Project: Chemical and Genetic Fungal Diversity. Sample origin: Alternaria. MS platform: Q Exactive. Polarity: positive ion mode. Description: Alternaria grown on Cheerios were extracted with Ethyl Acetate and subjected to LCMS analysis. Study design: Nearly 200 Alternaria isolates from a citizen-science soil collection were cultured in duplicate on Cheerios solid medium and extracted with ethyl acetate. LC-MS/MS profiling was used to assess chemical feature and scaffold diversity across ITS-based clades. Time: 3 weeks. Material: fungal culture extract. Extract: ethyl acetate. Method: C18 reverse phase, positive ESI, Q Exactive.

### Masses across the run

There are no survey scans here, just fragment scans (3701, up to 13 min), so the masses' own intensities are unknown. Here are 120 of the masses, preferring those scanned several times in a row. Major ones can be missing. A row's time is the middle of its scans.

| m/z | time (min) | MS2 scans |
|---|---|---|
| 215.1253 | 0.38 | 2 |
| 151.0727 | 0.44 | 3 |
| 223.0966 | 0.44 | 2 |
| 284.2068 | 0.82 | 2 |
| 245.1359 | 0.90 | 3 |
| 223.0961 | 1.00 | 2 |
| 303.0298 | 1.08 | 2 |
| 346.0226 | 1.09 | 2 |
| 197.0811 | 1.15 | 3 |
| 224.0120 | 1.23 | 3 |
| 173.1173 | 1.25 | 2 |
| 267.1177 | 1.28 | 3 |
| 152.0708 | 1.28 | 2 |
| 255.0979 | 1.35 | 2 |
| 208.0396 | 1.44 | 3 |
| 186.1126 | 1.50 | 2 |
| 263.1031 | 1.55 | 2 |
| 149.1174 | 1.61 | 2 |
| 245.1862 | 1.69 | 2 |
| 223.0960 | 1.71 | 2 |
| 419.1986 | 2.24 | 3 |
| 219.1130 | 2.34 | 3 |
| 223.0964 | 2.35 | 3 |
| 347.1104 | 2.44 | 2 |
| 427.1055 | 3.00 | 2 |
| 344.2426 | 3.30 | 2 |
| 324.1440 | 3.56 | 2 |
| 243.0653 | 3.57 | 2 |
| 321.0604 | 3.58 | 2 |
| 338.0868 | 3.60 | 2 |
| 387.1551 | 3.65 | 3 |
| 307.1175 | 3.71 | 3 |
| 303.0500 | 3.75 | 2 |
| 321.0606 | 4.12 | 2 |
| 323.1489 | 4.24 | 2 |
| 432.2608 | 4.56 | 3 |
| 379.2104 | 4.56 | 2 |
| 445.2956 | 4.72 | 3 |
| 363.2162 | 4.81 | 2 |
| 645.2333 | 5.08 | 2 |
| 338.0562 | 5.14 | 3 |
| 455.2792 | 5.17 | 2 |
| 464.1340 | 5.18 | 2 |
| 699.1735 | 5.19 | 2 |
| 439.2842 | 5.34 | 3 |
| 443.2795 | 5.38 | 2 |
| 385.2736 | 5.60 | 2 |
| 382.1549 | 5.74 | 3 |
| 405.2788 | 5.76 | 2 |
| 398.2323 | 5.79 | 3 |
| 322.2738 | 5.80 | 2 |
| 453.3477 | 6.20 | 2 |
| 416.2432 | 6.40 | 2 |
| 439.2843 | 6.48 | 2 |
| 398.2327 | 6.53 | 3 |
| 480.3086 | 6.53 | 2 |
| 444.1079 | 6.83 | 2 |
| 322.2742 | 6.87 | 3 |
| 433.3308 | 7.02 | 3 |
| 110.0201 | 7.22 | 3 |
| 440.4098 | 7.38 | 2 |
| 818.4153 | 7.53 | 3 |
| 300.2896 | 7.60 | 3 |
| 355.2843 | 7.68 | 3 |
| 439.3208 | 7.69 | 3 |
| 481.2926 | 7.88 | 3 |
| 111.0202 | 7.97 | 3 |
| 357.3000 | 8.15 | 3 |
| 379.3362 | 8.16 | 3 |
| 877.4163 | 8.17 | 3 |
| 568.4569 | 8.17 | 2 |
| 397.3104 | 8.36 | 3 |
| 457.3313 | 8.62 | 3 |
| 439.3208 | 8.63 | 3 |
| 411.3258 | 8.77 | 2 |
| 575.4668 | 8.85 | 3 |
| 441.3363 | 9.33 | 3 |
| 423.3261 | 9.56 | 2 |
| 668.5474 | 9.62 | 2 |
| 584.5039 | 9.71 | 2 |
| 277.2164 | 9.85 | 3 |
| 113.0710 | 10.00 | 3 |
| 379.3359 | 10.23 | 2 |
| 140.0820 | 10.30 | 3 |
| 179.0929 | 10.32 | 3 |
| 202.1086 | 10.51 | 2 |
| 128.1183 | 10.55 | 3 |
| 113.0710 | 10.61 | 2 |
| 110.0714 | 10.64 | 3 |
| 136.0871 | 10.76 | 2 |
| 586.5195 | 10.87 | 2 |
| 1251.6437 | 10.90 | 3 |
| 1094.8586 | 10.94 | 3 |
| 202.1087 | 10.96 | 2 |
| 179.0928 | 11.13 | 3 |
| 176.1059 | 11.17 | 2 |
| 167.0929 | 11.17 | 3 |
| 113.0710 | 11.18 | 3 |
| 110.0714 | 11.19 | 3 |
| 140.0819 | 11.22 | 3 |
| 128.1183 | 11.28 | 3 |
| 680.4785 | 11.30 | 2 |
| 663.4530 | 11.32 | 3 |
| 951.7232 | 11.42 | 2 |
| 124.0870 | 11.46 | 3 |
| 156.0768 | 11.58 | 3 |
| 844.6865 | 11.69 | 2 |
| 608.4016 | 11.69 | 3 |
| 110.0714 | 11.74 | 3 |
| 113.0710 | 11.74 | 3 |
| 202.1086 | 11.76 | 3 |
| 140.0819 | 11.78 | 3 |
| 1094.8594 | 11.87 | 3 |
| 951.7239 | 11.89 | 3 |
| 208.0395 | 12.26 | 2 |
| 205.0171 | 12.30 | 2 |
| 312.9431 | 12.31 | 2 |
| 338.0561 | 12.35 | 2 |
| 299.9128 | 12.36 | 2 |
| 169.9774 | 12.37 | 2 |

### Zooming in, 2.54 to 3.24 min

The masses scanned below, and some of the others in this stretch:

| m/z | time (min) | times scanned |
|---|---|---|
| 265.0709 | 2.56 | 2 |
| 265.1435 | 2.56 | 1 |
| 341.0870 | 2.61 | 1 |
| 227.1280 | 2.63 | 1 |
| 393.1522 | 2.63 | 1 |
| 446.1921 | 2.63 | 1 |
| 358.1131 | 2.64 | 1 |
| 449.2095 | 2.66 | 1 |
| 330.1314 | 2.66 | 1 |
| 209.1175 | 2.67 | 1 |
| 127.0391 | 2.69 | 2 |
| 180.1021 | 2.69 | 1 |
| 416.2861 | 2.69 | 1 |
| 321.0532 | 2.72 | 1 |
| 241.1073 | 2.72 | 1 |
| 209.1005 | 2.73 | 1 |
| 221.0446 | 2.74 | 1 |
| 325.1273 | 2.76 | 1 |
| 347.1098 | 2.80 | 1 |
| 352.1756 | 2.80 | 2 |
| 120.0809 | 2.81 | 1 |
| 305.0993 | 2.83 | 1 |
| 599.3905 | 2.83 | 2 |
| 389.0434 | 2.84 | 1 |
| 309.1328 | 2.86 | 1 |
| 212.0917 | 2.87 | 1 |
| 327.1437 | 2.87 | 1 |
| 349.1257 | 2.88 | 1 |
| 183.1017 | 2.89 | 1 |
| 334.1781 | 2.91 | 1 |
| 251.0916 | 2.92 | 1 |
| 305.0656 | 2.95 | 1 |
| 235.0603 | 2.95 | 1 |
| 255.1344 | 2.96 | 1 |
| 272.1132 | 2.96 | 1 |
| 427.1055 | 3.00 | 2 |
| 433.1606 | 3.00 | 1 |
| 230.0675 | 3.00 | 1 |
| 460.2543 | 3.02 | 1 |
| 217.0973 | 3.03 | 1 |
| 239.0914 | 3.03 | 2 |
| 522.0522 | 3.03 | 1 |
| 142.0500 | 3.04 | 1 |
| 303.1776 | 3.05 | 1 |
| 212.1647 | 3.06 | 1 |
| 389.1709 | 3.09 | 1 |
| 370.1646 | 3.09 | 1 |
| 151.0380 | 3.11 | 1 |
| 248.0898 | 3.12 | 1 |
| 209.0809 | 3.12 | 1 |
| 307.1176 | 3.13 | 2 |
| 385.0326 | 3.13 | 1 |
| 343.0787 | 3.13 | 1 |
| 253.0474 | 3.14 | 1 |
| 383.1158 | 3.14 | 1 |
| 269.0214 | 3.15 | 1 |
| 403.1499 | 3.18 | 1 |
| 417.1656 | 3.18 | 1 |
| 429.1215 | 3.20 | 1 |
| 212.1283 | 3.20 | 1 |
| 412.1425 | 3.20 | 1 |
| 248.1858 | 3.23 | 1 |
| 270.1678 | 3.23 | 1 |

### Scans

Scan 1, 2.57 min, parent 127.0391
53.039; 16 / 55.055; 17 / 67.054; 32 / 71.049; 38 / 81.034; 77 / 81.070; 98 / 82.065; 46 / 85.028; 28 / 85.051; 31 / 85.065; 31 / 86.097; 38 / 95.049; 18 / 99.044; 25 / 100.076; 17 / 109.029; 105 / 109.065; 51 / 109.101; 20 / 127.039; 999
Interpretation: Mass differences fit H2O to 109.029, CO to 99.044, C2H2O to 85.028, CH2O2 to 81.034. By mass alone: 109.029 C6H5O2+, 99.044 C5H7O2+, 95.049 C6H7O+, 85.028 C4H5O2+, 81.034 C5H5O+, 71.049 C4H7O+, 67.054 C5H7+, 55.055 C4H7+, 53.039 C4H5+.

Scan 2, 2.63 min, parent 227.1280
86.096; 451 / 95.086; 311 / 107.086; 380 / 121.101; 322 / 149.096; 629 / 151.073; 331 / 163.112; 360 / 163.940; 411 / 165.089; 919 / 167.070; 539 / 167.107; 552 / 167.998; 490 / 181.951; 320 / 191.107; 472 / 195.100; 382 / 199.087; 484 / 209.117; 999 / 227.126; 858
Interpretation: Mass differences fit H2O to 209.117, 2 H2O to 191.107, C2H4O2 to 167.107, CH2O2 + H2O to 163.112. By mass alone: 167.070 C9H11O3+, 163.112 C11H15O+, 149.096 C10H13O+, 107.086 C8H11+, 95.086 C7H11+, 86.096 C5H12N+. Often a marker: 86.096 (leucine or isoleucine immonium); isomers are possible.

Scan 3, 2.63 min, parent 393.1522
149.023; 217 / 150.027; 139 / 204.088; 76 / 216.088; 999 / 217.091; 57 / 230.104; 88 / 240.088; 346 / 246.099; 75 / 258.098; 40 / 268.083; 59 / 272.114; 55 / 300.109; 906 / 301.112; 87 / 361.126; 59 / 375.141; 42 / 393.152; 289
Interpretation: [M+H]+ of C16H20N6O6; best candidate, uncertain: COC(=O)NC(C(=O)OC)C(O)Cc1c(C)nc2n(C)c3nc[nH]c3c(=O)n12.
Peak assignments: 393.152: precursor; 375.141: C16H19N6O5+ loss of H2O; 361.126: C15H17N6O5+ loss of CH4O; 300.109: C14H14N5O3+ loss of C2H7NO3; 268.083: C13H10N5O2+; 246.099: C11H12N5O2+; 240.088: C12H10N5O+; 230.104: C11H12N5O+; 216.088: C10H10N5O+; 204.088: C9H10N5O+; 149.023: C8H5O3+
Structure candidates for C16H20N6O6 [M+H]+, most likely first: COC(=O)NC(C(=O)OC)C(O)Cc1c(C)nc2n(C)c3nc[nH]c3c(=O)n12 (0.66); COC(=O)NC(CC(O)c1c(C)nc2n(C)c3nc[nH]c3c(=O)n12)C(=O)OC (in silico) (0.03); something else (0.31)

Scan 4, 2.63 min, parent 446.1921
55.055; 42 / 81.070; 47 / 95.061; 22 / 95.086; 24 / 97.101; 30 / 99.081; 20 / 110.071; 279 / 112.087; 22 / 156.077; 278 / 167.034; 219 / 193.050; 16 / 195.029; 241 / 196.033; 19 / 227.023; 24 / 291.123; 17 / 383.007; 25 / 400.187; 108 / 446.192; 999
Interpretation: Ion C22H28N3O7+, likely [M+H]+ of C22H27N3O7; structure open.
Peak assignments: 446.192: precursor; 400.187: C21H26N3O5+ loss of CH2O2; 291.123: C16H19O5+; 195.029: C9H7O5+; 193.050: C10H9O4+; 167.034: C8H7O4+; 156.077: C6H10N3O2+; 112.087: C5H10N3+; 110.071: C5H8N3+; 99.081: C6H11O+; 97.101: C7H13+; 95.086: C7H11+; 95.061: C5H7N2+; 81.070: C6H9+; 55.055: C4H7+

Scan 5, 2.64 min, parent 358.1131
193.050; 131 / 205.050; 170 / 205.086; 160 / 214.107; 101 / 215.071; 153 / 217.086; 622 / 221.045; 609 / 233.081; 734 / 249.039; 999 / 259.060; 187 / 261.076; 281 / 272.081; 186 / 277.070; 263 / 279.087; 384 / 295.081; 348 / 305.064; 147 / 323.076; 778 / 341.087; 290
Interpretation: Ion C15H20NO9+, likely [M+NH4]+ of C15H16O9; structure open.
Peak assignments: 341.087: C15H17O9+ loss of NH3; 323.076: C15H15O8+ loss of H2O + NH3; 295.081: C14H15O7+ loss of CH5NO2; 279.087: C14H15O6+ loss of CH5NO3; 277.070: C14H13O6+; 261.076: C14H13O5+; 259.060: C14H11O5+; 249.039: C12H9O6+; 233.081: C13H13O4+; 221.045: C11H9O5+; 217.086: C13H13O3+; 215.071: C13H11O3+; 214.107: C10H16NO4+; 205.086: C12H13O3+; 205.050: C11H9O4+; 193.050: C10H9O4+

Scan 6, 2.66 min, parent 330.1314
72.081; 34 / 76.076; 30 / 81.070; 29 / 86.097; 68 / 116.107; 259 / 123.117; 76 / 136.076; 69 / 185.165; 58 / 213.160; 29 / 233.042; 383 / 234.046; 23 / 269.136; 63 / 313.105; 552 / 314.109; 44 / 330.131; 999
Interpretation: Mass differences fit NH3 to 313.105. Ranked ion formulas (unconfirmed): C11H25NO8P+, score 0.55; C16H21NNaO5+, score 0.29; C16H19F3NO3+, score 0.09. If C11H25NO8P+: peaks explained: 313.105 C11H22O8P+, 233.042 C5H14O8P+, 136.076 C8H10NO+, 123.117 C9H15+, 116.107 C6H14NO+, 86.097 C5H12N+, 81.070 C6H9+, 76.076 C3H10NO+, 72.081 C4H10N+.

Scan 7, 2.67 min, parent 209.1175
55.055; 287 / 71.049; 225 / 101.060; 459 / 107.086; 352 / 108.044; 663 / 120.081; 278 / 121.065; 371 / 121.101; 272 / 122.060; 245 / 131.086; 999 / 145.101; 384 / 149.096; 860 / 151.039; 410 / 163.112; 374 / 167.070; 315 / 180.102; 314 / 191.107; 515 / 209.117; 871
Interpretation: Mass differences fit H2O to 191.107, CH2O2 to 163.112, C2H4O2 to 149.096, CH2O2 + H2O to 145.101. By mass alone: 167.070 C9H11O3+, 163.112 C11H15O+, 149.096 C10H13O+, 145.101 C11H13+, 131.086 C10H11+, 121.065 C8H9O+, 107.086 C8H11+, 101.060 C5H9O2+, 71.049 C4H7O+, 55.055 C4H7+.

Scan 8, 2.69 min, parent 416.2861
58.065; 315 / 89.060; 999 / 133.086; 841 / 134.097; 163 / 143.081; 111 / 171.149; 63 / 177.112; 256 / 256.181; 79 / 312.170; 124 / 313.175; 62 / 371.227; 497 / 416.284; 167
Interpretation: Tentative composition C18H42NO9+.
Peak assignments: 416.284: precursor; 371.227: C16H35O9+ loss of C2H7N; 177.112: C8H17O4+; 133.086: C6H13O3+; 89.060: C4H9O2+

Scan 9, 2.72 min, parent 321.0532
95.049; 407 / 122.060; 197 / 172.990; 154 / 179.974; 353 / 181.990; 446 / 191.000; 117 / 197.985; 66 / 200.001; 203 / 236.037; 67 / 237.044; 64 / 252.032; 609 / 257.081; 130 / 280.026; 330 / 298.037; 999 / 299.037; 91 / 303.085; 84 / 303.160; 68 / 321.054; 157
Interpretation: Reads as iron adduct ion (FeC13H17N2O4+).

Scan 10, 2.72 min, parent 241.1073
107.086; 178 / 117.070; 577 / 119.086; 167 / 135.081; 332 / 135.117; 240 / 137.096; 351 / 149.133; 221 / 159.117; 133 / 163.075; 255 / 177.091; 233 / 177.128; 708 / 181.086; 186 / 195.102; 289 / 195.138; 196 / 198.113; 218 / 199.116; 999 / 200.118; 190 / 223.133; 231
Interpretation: Ion C12H17O5+, likely [M+H]+ of C12H16O5; structure open.
Peak assignments: 195.102: C11H15O3+ loss of CH2O2; 181.086: C10H13O3+ loss of C2H4O2; 177.091: C11H13O2+ loss of CH2O2 + H2O; 163.075: C10H11O2+ loss of C2H6O3; 137.096: C9H13O+; 135.117: C10H15+; 135.081: C9H11O+; 119.086: C9H11+; 117.070: C9H9+; 107.086: C8H11+
Structure candidates for C12H16O5 [M+H]+, most likely first: 2-carboxyethyl-5-furanpentanoic acid, O=C(O)CCCCc1ccc(CCC(=O)O)o1 (0.18); 3-methyl-5-carboxypropyl-2-furanpropanoic acid, Cc1cc(CCCC(=O)O)oc1CCC(=O)O (0.04); something else (0.78)

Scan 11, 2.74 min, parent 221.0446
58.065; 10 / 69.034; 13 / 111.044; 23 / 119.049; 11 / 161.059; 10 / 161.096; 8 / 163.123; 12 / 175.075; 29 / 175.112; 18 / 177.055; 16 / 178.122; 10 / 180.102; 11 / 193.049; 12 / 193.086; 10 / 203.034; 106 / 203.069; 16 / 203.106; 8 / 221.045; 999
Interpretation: The ion is C11H9O5+. Possibly formed in the source.
Peak assignments: 221.045: precursor; 203.034: C11H7O4+ loss of H2O; 193.049: C10H9O4+ loss of CO; 177.055: C10H9O3+ loss of CO2; 119.049: C8H7O+; 69.034: C4H5O+

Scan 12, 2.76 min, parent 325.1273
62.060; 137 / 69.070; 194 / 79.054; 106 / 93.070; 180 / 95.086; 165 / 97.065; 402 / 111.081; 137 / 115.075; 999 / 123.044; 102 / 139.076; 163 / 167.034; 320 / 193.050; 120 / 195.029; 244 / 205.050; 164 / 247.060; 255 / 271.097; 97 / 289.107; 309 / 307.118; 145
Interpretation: Ion C16H21O7+, likely [M+H]+ of C16H20O7; structure open.
Peak assignments: 307.118: C16H19O6+ loss of H2O; 289.107: C16H17O5+ loss of 2 H2O; 271.097: C16H15O4+ loss of 3 H2O; 247.060: C13H11O5+; 205.050: C11H9O4+; 195.029: C9H7O5+; 193.050: C10H9O4+; 167.034: C8H7O4+; 139.076: C8H11O2+; 123.044: C7H7O2+; 115.075: C6H11O2+; 111.081: C7H11O+; 97.065: C6H9O+; 95.086: C7H11+; 93.070: C7H9+; 79.054: C6H7+; 69.070: C5H9+
Structure candidates for C16H20O7 [M+H]+, most likely first: CC1CCC(O)C(O)CC(=O)c2c(O)cc(O)cc2CC(=O)O1 (0.13); CC(O)CC1CC(O)CC(=O)c2c(O)cc(O)cc2CC(=O)O1 (in silico) (0.04); something else (0.83)

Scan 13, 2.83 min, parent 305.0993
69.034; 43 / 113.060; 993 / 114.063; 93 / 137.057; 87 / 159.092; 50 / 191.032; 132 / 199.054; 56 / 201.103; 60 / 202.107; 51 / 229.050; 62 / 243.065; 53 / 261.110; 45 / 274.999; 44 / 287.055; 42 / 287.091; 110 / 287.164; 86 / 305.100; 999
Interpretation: Ion C14H18NaO6+, likely [M+Na]+ of C14H18O6; structure open.
Peak assignments: 305.100: precursor; 261.110: C13H18NaO4+ loss of CO2; 191.032: C8H8NaO4+; 137.057: C6H10NaO2+; 113.060: C6H9O2+; 69.034: C4H5O+

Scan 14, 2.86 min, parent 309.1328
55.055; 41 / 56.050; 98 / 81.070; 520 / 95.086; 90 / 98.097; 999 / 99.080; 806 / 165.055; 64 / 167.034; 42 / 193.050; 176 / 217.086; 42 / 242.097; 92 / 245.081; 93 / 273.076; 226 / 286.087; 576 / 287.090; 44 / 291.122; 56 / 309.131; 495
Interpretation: Ion C16H21O6+, likely [M+H]+ of C16H20O6; structure open.

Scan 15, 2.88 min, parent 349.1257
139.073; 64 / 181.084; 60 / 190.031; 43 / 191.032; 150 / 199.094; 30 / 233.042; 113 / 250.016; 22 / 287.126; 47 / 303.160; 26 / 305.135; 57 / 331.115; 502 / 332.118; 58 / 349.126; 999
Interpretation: Ion C16H22NaO7+, likely [M+Na]+ of C16H22O7; structure open.
Peak assignments: 349.126: precursor; 331.115: C16H20NaO6+ loss of H2O; 305.135: C15H22NaO5+ loss of CO2; 287.126: C15H20NaO4+ loss of CH2O3; 233.042: C10H10NaO5+; 199.094: C8H16NaO4+; 191.032: C8H8NaO4+; 181.084: C8H14NaO3+; 139.073: C6H12NaO2+

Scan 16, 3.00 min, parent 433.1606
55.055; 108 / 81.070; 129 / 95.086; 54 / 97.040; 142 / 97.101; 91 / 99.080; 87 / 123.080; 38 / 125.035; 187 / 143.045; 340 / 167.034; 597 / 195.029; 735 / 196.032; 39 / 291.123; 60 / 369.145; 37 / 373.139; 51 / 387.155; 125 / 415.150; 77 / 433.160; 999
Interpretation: Ion C21H25N2O8+, likely [M+H]+ of C21H24N2O8; structure open.
Peak assignments: 433.160: precursor; 415.150: C21H23N2O7+ loss of H2O; 387.155: C20H23N2O6+ loss of CH2O2; 373.139: C19H21N2O6+ loss of C2H4O2; 369.145: C20H21N2O5+ loss of CH2O2 + H2O; 291.123: C16H19O5+; 195.029: C9H7O5+; 167.034: C8H7O4+; 143.045: C5H7N2O3+; 125.035: C5H5N2O2+; 123.080: C8H11O+; 99.080: C6H11O+; 97.101: C7H13+; 97.040: C4H5N2O+; 95.086: C7H11+; 81.070: C6H9+; 55.055: C4H7+

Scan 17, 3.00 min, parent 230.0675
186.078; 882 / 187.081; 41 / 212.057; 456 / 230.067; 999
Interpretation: Tentative composition C10H8N5O2+.
Peak assignments: 230.067: precursor; 212.057: C10H6N5O+ loss of H2O; 186.078: C9H8N5+ loss of CO2
Structure candidates for C10H7N5O2 [M+H]+, most likely first: Fusatinic acid, O=C(O)c1ccn(-c2ncnc3nc[nH]c23)c1 (0.38); something else (0.62)

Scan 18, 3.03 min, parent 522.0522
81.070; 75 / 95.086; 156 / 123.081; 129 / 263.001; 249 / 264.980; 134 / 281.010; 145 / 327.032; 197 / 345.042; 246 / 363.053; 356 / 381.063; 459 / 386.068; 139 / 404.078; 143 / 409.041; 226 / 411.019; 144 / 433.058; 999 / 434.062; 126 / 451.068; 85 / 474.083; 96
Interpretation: By mass alone: 123.081 C8H11O+, 95.086 C7H11+, 81.070 C6H9+.

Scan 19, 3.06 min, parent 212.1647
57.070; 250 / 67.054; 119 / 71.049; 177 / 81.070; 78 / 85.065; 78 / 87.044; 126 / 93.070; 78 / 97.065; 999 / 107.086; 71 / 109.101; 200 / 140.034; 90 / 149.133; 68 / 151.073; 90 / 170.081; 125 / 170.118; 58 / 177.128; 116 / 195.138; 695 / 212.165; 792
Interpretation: The ion is C12H22NO2+.
Peak assignments: 212.165: precursor; 195.138: C12H19O2+ loss of NH3; 177.128: C12H17O+ loss of H2O + NH3; 170.118: C9H16NO2+ loss of C3H6; 149.133: C11H17+ loss of CH5NO2; 109.101: C8H13+; 107.086: C8H11+; 97.065: C6H9O+; 93.070: C7H9+; 87.044: C4H7O2+; 85.065: C5H9O+; 81.070: C6H9+; 71.049: C4H7O+; 67.054: C5H7+; 57.070: C4H9+

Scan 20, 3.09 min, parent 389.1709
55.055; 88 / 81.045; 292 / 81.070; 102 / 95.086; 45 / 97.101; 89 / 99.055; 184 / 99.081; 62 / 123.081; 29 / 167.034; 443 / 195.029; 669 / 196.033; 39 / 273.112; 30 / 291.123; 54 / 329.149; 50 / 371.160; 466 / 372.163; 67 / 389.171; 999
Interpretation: Ion C20H25N2O6+, likely [M+H]+ of C20H24N2O6; structure open.
Peak assignments: 389.171: precursor; 371.160: C20H23N2O5+ loss of H2O; 329.149: C18H21N2O4+ loss of C2H4O2; 291.123: C16H19O5+ loss of C4H6N2O; 273.112: C16H17O4+; 195.029: C9H7O5+; 167.034: C8H7O4+; 123.081: C8H11O+; 99.081: C6H11O+; 99.055: C4H7N2O+; 97.101: C7H13+; 95.086: C7H11+; 81.070: C6H9+; 81.045: C4H5N2+; 55.055: C4H7+

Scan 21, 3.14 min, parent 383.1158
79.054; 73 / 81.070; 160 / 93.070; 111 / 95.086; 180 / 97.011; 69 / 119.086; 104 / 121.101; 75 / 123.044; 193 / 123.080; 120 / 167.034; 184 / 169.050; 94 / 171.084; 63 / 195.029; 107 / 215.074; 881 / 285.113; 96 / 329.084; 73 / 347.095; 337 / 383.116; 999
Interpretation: Ion C18H23O7S+, likely [M+H]+ of C18H22O7S; structure open.
Peak assignments: 383.116: precursor; 347.095: C18H19O5S+ loss of 2 H2O; 329.084: C18H17O4S+ loss of 3 H2O; 285.113: C17H17O4+; 215.074: C10H15O3S+; 195.029: C9H7O5+; 171.084: C9H15OS+; 169.050: C8H9O4+; 167.034: C8H7O4+; 123.080: C8H11O+; 123.044: C7H7O2+; 119.086: C9H11+; 97.011: C5H5S+; 95.086: C7H11+; 93.070: C7H9+; 81.070: C6H9+; 79.054: C6H7+
Structure candidates for C18H22O7S [M+H]+, most likely first: CC1CCCC(SCC(=O)O)CC(=O)c2c(O)cc(O)cc2CC(=O)O1 (in silico) (0.09); CC1CC(C)OC(=O)c2c(O)cc(O)cc2CSCC(=O)C(=O)C(O)C1 (0.04); something else (0.87)

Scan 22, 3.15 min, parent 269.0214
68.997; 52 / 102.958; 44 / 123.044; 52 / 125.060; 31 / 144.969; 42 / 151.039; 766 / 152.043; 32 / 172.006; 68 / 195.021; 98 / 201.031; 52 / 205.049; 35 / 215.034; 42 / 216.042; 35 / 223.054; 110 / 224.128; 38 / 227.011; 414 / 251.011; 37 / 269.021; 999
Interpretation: Ion C12H10ClO5+, likely [M+H]+ of C12H9ClO5; structure open.
Peak assignments: 269.021: precursor; 251.011: C12H8ClO4+ loss of H2O; 227.011: C10H8ClO4+ loss of C2H2O; 215.034: C12H7O4+; 205.049: C11H9O4+ loss of CHClO; 195.021: C10H8ClO2+ loss of C2H2O3; 151.039: C8H7O3+; 144.969: C5H2ClO3+; 123.044: C7H7O2+; 102.958: C3ClO2+; 68.997: C3HO2+

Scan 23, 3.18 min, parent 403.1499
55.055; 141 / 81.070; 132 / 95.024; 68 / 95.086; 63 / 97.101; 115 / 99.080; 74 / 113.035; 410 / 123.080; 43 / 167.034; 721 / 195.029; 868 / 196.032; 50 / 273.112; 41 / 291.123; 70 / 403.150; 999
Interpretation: Ion C20H23N2O7+, likely [M+H]+ of C20H22N2O7; structure open.
Peak assignments: 403.150: precursor; 291.123: C16H19O5+; 273.112: C16H17O4+; 195.029: C9H7O5+; 167.034: C8H7O4+; 123.080: C8H11O+; 113.035: C4H5N2O2+; 99.080: C6H11O+; 97.101: C7H13+; 95.086: C7H11+; 95.024: C4H3N2O+; 81.070: C6H9+; 55.055: C4H7+

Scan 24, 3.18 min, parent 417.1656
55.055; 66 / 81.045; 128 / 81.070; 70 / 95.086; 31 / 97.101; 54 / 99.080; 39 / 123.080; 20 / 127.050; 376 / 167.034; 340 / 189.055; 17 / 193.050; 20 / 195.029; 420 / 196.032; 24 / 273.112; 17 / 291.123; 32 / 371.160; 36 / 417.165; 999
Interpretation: Ion C21H25N2O7+, likely [M+H]+ of C21H24N2O7; structure open.
Peak assignments: 417.165: precursor; 371.160: C20H23N2O5+ loss of CH2O2; 291.123: C16H19O5+; 273.112: C16H17O4+; 195.029: C9H7O5+; 193.050: C10H9O4+; 189.055: C11H9O3+; 167.034: C8H7O4+; 127.050: C5H7N2O2+; 123.080: C8H11O+; 99.080: C6H11O+; 97.101: C7H13+; 95.086: C7H11+; 81.070: C6H9+; 81.045: C4H5N2+; 55.055: C4H7+

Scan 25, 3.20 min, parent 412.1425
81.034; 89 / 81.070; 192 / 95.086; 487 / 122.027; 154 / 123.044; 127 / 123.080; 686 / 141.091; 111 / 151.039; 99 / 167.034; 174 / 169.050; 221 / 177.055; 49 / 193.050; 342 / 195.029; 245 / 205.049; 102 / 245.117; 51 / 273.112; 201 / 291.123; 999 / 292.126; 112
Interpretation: Ion C19H26NO7S+, likely [M+H]+ of C19H25NO7S; structure open.
Peak assignments: 291.123: C16H19O5+; 273.112: C16H17O4+; 245.117: C15H17O3+; 205.049: C11H9O4+; 195.029: C9H7O5+; 193.050: C10H9O4+; 177.055: C10H9O3+; 169.050: C8H9O4+; 167.034: C8H7O4+; 151.039: C8H7O3+; 141.091: C8H13O2+; 123.080: C8H11O+; 123.044: C7H7O2+; 122.027: C3H8NO2S+; 95.086: C7H11+; 81.070: C6H9+; 81.034: C5H5O+
Structure candidates for C19H25NO7S [M+H]+, most likely first: CC1CCCC(SCC(N)C(=O)O)CC(=O)c2c(O)cc(O)cc2CC(=O)O1 (in silico) (0.22); something else (0.78)

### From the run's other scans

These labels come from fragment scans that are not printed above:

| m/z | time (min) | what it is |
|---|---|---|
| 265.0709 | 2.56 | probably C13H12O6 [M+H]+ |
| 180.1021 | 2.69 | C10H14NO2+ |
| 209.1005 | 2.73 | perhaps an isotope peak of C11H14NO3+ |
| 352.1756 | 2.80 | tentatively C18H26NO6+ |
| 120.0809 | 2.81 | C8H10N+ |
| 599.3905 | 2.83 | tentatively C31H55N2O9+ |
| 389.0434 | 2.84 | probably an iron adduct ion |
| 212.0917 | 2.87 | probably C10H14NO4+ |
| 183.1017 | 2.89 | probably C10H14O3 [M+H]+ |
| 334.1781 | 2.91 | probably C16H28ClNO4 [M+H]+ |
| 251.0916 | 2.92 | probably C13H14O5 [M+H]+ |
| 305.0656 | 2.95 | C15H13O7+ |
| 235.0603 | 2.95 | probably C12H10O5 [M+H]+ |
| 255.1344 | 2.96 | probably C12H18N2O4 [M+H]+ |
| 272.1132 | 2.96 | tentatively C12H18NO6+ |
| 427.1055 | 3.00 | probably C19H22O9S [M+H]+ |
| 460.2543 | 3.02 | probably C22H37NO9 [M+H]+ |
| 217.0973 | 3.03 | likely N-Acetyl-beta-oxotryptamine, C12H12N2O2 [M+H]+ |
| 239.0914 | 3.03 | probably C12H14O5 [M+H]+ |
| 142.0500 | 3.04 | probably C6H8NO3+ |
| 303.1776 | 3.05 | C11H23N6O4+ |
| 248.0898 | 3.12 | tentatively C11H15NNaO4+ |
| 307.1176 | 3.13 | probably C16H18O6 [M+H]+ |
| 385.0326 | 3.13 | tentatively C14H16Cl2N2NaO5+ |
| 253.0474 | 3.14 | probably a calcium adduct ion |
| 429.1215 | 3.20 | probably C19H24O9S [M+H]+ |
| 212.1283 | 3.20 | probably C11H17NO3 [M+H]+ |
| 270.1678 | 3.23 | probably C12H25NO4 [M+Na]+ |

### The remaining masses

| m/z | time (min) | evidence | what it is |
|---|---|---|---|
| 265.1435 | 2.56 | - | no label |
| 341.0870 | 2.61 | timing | probably [M+H]+ of the molecule that gives 358.1131 (C15H16O9) |
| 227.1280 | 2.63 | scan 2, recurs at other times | no label (perhaps background, or a peak's tail) |
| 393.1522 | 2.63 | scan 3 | tentatively COC(=O)NC(C(=O)OC)C(O)Cc1c(C)nc2n(C)c3nc[nH]c3c(=O)n12, C16H20N6O6 [M+H]+ |
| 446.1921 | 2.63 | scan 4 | probably C22H27N3O7 [M+H]+ |
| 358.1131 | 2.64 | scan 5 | probably C15H16O9 [M+NH4]+ |
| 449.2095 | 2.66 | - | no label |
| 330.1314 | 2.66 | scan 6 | no label |
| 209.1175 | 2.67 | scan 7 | no label |
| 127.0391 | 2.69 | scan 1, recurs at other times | no label (perhaps background, or a peak's tail) |
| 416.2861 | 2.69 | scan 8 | tentatively C18H42NO9+ |
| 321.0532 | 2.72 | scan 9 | probably an iron adduct ion |
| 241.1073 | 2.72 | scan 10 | probably C12H16O5 [M+H]+ |
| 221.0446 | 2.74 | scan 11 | C11H9O5+ |
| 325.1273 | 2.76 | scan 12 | probably C16H20O7 [M+H]+ |
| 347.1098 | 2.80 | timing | probably [M+Na]+ of the molecule that gives 325.1273 (C16H20O7) |
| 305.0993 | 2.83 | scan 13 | probably C14H18O6 [M+Na]+ |
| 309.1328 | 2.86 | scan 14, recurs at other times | probably C16H20O6 [M+H]+ (perhaps background, or a peak's tail) |
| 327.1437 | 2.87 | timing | probably [M+H]+ of the molecule that gives 349.1257 (C16H22O7) |
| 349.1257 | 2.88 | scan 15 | probably C16H22O7 [M+Na]+ |
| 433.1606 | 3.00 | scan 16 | probably C21H24N2O8 [M+H]+ |
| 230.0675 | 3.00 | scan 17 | tentatively C10H8N5O2+ |
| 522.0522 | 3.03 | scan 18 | no label |
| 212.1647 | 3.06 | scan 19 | C12H22NO2+ |
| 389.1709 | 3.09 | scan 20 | probably C20H24N2O6 [M+H]+ |
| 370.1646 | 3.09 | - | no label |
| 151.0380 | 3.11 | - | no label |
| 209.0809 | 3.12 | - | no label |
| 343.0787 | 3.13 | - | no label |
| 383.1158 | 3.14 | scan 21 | probably C18H22O7S [M+H]+ |
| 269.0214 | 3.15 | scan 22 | probably C12H9ClO5 [M+H]+ |
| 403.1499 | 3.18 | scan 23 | probably C20H22N2O7 [M+H]+ |
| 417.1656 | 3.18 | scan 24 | probably C21H24N2O7 [M+H]+ |
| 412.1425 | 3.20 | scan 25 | probably C19H25NO7S [M+H]+ |
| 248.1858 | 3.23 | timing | probably [M+H]+ of the molecule that gives 270.1678 (C12H25NO4) |

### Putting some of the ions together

- At 2.64 min, 2 masses probably come from one molecule, C15H16O9: 358.1131 [M+NH4]+ and 341.0870 [M+H]+.
- At 2.76 min, 2 masses probably come from one molecule, C16H20O7: 325.1273 [M+H]+ and 347.1098 [M+Na]+.
- At 2.88 min, 2 masses probably come from one molecule, C16H22O7: 349.1257 [M+Na]+ and 327.1437 [M+H]+.
- At 3.23 min, 2 masses probably come from one molecule, C12H25NO4: 270.1678 [M+Na]+ and 248.1858 [M+H]+.